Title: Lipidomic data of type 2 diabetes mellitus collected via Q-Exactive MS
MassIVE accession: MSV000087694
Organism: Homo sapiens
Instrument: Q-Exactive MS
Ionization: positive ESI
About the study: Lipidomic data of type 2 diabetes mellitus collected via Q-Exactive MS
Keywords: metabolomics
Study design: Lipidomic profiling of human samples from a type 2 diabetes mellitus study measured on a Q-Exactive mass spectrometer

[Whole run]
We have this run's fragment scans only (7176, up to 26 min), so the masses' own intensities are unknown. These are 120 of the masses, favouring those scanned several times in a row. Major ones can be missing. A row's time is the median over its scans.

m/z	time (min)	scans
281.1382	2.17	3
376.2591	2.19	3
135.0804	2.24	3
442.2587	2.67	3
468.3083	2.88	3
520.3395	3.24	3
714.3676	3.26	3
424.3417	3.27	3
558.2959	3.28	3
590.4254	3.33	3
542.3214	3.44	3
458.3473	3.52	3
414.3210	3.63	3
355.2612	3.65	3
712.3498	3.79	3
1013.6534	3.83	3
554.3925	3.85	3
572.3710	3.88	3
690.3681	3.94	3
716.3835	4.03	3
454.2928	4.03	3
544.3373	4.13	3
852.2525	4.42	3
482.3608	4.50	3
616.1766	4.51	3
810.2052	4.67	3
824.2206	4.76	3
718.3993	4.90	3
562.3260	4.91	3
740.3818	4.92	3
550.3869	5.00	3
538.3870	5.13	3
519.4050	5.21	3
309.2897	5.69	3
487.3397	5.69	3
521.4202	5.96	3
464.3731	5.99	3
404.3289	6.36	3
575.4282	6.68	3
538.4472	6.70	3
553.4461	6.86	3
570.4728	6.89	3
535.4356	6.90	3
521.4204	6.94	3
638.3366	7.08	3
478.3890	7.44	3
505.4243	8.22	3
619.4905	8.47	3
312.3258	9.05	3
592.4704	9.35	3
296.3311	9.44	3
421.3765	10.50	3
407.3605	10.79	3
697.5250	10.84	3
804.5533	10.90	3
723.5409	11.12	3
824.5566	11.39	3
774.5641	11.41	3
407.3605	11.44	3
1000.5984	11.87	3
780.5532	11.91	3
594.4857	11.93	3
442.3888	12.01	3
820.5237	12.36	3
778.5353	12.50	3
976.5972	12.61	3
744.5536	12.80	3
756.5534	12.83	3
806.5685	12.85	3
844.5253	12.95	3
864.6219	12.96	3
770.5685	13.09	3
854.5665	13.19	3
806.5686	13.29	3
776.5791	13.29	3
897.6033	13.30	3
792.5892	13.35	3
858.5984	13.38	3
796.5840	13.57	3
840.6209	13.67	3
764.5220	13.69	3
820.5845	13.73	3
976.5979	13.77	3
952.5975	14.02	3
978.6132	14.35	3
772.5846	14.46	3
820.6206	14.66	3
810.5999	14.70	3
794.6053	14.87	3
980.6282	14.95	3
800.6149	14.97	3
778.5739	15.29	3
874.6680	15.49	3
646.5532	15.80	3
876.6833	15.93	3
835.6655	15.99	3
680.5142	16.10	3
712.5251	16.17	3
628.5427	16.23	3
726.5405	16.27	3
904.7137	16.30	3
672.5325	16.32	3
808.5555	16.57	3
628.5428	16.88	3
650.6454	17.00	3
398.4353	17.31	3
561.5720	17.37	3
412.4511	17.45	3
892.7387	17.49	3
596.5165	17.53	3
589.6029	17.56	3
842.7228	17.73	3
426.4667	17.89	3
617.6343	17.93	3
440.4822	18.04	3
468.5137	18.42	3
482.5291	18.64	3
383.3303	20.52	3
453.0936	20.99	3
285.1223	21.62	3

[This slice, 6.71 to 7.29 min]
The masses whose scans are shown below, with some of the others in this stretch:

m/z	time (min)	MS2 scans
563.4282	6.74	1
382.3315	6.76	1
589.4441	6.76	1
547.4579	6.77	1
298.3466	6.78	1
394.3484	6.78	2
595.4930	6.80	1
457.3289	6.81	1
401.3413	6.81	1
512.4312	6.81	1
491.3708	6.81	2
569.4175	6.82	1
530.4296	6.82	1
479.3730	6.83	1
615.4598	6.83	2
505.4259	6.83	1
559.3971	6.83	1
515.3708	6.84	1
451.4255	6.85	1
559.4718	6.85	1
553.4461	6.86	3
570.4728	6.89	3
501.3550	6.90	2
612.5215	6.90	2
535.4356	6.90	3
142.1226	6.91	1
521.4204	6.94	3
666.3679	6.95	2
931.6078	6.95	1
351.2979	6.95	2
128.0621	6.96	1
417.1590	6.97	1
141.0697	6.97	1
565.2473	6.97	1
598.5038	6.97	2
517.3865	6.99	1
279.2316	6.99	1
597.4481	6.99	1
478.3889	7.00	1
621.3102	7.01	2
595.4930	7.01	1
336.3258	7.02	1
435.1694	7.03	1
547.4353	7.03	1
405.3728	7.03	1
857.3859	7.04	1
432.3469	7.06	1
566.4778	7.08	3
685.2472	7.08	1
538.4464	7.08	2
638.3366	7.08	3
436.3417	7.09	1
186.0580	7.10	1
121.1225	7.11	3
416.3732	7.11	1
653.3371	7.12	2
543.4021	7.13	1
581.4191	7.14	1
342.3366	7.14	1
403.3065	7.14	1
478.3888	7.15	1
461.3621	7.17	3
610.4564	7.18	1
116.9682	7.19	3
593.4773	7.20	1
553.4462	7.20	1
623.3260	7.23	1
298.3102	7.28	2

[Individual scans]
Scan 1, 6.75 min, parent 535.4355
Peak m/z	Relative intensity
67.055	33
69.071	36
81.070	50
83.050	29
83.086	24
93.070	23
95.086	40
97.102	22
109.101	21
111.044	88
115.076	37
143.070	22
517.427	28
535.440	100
Peaks explained: 115.076 C6H11O2+, 111.044 C6H7O2+, 95.086 C7H11+, 81.070 C6H9+, 69.071 C5H9+, 67.055 C5H7+. Precursor ion composition C33H59O5+; no structure assigned.

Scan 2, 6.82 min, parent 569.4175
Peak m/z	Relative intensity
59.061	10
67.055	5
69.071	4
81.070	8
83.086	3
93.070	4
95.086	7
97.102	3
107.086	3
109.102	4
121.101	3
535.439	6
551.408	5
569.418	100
Mass differences fit H2O to 551.408. Small ions: 109.102 C8H13+, 95.086 C7H11+, 93.070 C7H9+, 81.070 C6H9+, 69.071 C5H9+. No confident formula. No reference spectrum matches.

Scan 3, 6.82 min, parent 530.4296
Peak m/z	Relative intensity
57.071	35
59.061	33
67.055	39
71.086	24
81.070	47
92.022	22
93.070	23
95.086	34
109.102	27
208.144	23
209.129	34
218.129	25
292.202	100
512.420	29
Small ions: 109.102 C8H13+, 95.086 C7H11+, 81.070 C6H9+, 71.086 C5H11+, 67.055 C5H7+. No confident formula. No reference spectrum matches.

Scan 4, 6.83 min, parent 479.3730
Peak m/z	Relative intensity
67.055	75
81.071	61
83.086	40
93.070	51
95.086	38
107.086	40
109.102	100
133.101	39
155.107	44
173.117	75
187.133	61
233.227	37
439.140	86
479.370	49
Best ion formula, uncertain: C29H51O5+.

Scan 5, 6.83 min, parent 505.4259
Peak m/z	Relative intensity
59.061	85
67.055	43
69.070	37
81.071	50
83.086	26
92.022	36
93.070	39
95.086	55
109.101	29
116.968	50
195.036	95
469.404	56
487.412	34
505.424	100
Best ion formula, uncertain: C32H57O4+. Confidence 0.83.

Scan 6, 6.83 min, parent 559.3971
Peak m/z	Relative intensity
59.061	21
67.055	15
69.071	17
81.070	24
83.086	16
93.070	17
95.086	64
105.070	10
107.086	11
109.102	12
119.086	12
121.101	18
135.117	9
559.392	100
Small ions: 121.101 C9H13+, 95.086 C7H11+, 93.070 C7H9+, 83.086 C6H11+, 81.070 C6H9+. No confident formula. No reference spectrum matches.

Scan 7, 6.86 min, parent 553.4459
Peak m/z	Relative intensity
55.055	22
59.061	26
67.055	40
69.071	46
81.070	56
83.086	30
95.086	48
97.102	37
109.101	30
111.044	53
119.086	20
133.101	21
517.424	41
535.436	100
Fragments: 535.436 C33H59O5+, 111.044 C6H7O2+, 95.086 C7H11+, 81.070 C6H9+, 69.071 C5H9+, 67.055 C5H7+. Formula C33H60O6 ([M+H]+), rings plus double bonds: 4. No structure assigned.

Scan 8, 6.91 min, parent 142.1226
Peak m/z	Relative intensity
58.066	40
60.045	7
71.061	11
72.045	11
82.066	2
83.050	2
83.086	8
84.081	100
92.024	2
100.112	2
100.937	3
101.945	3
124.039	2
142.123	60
Assigned product ions: 84.081 C5H10N+, 58.066 C3H8N+. C8H16NO+; most likely C8H15NO as [M+H]+. No structure assigned. Confidence 0.72.

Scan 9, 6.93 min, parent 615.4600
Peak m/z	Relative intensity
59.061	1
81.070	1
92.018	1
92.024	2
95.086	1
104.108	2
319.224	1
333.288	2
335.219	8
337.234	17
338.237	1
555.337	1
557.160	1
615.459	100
Best ion formula, uncertain: C36H64NaO6+. A better scan would help confirm this.

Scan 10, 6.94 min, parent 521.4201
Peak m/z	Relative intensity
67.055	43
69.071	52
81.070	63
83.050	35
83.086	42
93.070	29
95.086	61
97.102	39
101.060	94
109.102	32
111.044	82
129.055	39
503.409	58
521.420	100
Peaks explained: 111.044 C6H7O2+, 101.060 C5H9O2+, 81.070 C6H9+. Best ion formula, uncertain: C32H57O5+. Confidence 0.72.

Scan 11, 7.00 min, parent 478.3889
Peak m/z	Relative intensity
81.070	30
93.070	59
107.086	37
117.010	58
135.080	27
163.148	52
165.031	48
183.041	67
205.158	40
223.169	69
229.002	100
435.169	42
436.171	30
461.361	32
Best ion formula, uncertain: C29H52NO4+.

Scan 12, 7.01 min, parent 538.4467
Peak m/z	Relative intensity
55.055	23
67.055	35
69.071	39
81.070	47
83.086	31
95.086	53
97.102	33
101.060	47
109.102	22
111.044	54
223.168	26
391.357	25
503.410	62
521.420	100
Mass differences fit H2O + NH3 to 503.410. Best ion formula, uncertain: C32H60NO5+. A better scan would help confirm this. Confidence 0.71.

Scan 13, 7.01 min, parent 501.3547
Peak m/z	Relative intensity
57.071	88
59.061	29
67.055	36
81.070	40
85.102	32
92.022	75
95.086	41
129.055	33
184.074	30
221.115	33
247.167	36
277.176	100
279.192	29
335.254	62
Best ion formula, uncertain: C29H50NaO5+. This ion alone may not settle the call. Confidence 0.69.

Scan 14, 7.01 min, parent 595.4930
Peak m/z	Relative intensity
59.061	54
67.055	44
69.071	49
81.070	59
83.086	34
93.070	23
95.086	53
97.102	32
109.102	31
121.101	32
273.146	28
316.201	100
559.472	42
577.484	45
Mass differences fit H2O to 577.484. Assigned ions: 95.086 C7H11+, 81.070 C6H9+, 69.071 C5H9+. Best ion formula, uncertain: C36H67O6+. Confidence 0.88.

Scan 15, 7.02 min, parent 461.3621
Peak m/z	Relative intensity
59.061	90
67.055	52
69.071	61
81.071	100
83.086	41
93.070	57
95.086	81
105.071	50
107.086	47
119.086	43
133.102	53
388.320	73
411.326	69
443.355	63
Ion formula C29H49O4+; adduct and structure open. Confidence 0.98.

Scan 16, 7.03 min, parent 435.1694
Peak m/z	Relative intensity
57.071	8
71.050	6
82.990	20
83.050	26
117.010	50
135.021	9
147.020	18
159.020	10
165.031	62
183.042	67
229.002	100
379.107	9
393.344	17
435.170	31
C19H33O7P2+; most likely C19H32O7P2 as [M+H]+. No structure assigned. Confidence 0.93.
Possible structures for C19H32O7P2 [M+H]+ (probability): CC(C)(C)c1ccc(OP2OCC(CO)(COP(O)O)CO2)c(C(C)(C)C)c1 (in silico), p=0.20 | not listed, p=0.80

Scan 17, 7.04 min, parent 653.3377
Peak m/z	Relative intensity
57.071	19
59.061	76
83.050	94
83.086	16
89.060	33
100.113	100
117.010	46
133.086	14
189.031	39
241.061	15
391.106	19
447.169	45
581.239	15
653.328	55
Small ions: 100.113 C6H14N+, 89.060 C4H9O2+, 83.086 C6H11+, 83.050 C5H7O+. Possible markers: 89.060 (polyethylene glycol unit). No confident formula. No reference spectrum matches.

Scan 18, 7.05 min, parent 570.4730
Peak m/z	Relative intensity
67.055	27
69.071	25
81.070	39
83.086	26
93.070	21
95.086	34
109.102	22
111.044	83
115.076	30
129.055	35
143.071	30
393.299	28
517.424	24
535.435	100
Elutes with scan 7, and together they fit one molecule, C33H60O6, as [M+H]+ there and [M+NH4]+ here. From this scan alone: Small ions: 129.055 C6H9O3+, 115.076 C6H11O2+, 111.044 C6H7O2+, 95.086 C7H11+, 81.070 C6H9+. No confident formula. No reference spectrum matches.

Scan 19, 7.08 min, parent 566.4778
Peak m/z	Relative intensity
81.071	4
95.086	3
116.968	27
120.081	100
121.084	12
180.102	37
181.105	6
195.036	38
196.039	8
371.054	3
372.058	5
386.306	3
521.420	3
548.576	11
Best ion formula, uncertain: C34H64NO5+. A better scan would help confirm this. Confidence 0.72.

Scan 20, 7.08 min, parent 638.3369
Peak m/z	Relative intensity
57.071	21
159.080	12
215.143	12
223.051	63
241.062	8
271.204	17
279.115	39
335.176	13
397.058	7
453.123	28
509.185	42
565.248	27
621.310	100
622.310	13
Ion formula C33H54NO7P2+; adduct and structure open. Confidence 0.90.

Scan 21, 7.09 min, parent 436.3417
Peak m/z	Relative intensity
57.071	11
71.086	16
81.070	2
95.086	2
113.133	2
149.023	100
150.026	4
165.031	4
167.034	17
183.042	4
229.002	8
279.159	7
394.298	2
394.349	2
Fragment formulas: 167.034 C8H7O4+, 149.023 C8H5O3+, 71.086 C5H11+, 57.071 C4H9+. C26H46NO4+; most likely C26H42O4 as [M+NH4]+. No structure assigned. Confidence 0.90.
Possible structures for C26H42O4 [M+NH4]+ (probability): Dinonyl phthalate, CCCCCCCCCOC(=O)c1ccccc1C(=O)OCCCCCCCCC, p=0.11 | Octyl decyl phthalate, CCCCCCCCCCOC(=O)c1ccccc1C(=O)OCCCCCCCC, p=0.05 | 1-O-heptyl 2-O-undecyl benzene-1,2-dicarboxylate, CCCCCCCCCCCOC(=O)c1ccccc1C(=O)OCCCCCCC, p=0.04 | bis(2-ethylheptyl) benzene-1,2-dicarboxylate, CCCCCC(CC)COC(=O)c1ccccc1C(=O)OCC(CC)CCCCC, p=0.03 | not listed, p=0.77

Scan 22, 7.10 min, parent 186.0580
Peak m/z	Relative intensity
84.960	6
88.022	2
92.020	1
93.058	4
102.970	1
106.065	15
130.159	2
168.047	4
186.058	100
Mass differences fit H2O to 168.047. Best ion formula, uncertain: C8H12NO2S+. Confidence 0.62.

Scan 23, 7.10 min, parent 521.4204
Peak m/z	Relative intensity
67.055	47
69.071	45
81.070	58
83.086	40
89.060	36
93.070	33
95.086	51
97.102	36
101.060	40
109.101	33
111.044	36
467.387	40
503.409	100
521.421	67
Small ions: 101.060 C5H9O2+, 95.086 C7H11+, 83.086 C6H11+, 81.070 C6H9+, 69.071 C5H9+. No confident formula. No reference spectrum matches.

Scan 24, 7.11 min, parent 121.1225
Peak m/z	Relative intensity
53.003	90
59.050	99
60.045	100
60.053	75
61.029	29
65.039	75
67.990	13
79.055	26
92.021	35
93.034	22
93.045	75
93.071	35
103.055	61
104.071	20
No confident formula. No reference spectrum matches.

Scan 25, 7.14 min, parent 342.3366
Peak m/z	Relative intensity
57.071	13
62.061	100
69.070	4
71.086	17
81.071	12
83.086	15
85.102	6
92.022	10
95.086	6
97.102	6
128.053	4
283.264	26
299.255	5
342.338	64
Assigned product ions: 283.264 C18H35O2+, 83.086 C6H11+, 71.086 C5H11+, 62.061 C2H8NO+. Lipid: NAE 19:0 (C21H43NO2, [M+H]+).

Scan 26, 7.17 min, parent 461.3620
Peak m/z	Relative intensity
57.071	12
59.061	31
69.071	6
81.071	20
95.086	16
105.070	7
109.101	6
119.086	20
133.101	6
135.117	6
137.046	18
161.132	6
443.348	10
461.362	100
Best ion formula, uncertain: C29H49O4+. A better scan would help confirm this. Confidence 0.79.
Possible structures (probability): CC(=O)OC1C(O)CCC2(C)C3CCC4(C)C(C(C)CCCC(C)C)CCC4C3CC3OC312 as [M+H]+, p=0.10 | Homocastasterone, CCC(C(C)C)C(O)C(O)C(C)C1CCC2C3CC(=O)C4CC(O)C(O)CC4(C)C3CCC12C as [M+H-H2O]+, p=0.03 | CC(=O)OC1CCC2(C)C3CCC4(C)C(C(C)CCCC(C)C)CCC4C3CC(=O)C2(O)C1 as [M+H]+, p=0.03 | not listed, p=0.84

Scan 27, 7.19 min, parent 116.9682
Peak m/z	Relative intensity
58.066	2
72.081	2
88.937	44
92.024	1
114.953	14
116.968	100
Reads as inorganic or metal-containing ion. Confidence 0.80.

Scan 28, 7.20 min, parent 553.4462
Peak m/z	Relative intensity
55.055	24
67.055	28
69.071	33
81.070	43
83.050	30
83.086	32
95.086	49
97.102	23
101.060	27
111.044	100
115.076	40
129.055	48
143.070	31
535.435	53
Small ions: 129.055 C6H9O3+, 115.076 C6H11O2+, 111.044 C6H7O2+, 95.086 C7H11+, 81.070 C6H9+. No confident formula. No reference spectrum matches.

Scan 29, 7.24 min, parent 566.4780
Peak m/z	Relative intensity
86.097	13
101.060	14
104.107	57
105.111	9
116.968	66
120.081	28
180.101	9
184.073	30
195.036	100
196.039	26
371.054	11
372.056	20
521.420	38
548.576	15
Best ion formula, uncertain: C34H64NO5+. This spectrum alone may not be enough to confirm it.

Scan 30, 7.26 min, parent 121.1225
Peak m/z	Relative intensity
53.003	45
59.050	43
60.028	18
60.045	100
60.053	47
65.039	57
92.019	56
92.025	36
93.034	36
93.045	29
No confident formula. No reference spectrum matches.

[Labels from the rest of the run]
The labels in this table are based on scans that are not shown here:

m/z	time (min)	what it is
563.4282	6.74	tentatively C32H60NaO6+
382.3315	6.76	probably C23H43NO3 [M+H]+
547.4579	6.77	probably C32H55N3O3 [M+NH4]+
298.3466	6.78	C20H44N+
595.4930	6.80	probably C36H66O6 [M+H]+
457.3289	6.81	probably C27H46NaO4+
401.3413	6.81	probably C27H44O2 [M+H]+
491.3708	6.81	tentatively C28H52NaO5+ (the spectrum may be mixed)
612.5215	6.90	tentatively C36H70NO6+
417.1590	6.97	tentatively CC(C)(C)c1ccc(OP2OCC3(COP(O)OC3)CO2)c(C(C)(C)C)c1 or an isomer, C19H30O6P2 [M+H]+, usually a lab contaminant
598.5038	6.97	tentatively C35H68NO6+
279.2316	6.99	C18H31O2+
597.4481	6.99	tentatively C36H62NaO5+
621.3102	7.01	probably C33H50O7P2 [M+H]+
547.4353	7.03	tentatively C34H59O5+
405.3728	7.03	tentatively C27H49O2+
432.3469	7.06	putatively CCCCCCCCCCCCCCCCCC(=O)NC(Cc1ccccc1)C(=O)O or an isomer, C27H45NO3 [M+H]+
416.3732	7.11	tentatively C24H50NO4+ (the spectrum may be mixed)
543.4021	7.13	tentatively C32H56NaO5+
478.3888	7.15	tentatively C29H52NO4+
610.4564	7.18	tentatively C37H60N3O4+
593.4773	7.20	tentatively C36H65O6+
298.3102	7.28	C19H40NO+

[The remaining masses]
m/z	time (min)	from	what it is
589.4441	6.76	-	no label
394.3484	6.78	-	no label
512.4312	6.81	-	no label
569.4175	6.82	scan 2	no label
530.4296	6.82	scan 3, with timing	probably [M+H]+ of the molecule that gives 547.4579 (C32H55N3O3)
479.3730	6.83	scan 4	tentatively C29H51O5+
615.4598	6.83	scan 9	tentatively C36H64NaO6+
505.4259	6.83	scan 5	tentatively C32H57O4+
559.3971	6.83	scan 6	no label
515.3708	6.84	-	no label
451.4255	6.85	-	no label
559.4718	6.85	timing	probably [M+H-2H2O]+ of the molecule that gives 595.4930 (C36H66O6)
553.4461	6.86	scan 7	probably C33H60O6 [M+H]+
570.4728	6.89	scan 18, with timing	probably [M+NH4]+ of the molecule that gives 553.4461 (C33H60O6)
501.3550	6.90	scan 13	tentatively C29H50NaO5+
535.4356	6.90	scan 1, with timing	probably [M+H-H2O]+ of the molecule that gives 553.4461 (C33H60O6)
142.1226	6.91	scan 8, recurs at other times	probably C8H15NO [M+H]+ (perhaps background, or a peak's tail)
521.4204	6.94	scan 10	tentatively C32H57O5+
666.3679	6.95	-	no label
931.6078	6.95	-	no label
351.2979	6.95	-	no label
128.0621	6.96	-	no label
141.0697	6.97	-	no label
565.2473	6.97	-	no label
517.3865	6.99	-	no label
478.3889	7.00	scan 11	tentatively C29H52NO4+
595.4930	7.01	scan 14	tentatively C36H67O6+
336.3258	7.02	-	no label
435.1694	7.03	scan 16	probably C19H32O7P2 [M+H]+
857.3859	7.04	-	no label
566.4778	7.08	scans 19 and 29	tentatively C34H64NO5+
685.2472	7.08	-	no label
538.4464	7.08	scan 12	tentatively C32H60NO5+
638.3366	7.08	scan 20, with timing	probably [M+NH4]+ of the molecule that gives 621.3102 (C33H50O7P2)
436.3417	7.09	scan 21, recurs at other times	probably C26H42O4 [M+NH4]+ (perhaps background, or a peak's tail)
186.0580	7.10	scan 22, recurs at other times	tentatively C8H12NO2S+ (perhaps background, or a peak's tail)
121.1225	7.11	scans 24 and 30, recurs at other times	no label (perhaps background, or a peak's tail)
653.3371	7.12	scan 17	no label
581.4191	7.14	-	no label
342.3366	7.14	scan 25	NAE 19:0, C21H43NO2 [M+H]+
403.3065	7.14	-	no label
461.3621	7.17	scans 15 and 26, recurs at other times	C29H49O4+ (perhaps background, or a peak's tail)
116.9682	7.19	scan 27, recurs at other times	probably an inorganic or metal-containing ion (perhaps background, or a peak's tail)
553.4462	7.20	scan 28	no label
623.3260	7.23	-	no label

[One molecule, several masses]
- At 6.77 min, 2 masses probably come from one molecule, C32H55N3O3: 547.4579 [M+NH4]+ and 530.4296 [M+H]+.
- At 6.80 min, 2 masses probably come from one molecule, C36H66O6: 595.4930 [M+H]+ and 559.4718 [M+H-2H2O]+.
- At 6.86 min, 3 masses probably come from one molecule, C33H60O6: 553.4461 [M+H]+, 570.4728 [M+NH4]+ and 535.4356 [M+H-H2O]+.
- At 7.01 min, 2 masses probably come from one molecule, C33H50O7P2: 621.3102 [M+H]+ and 638.3366 [M+NH4]+.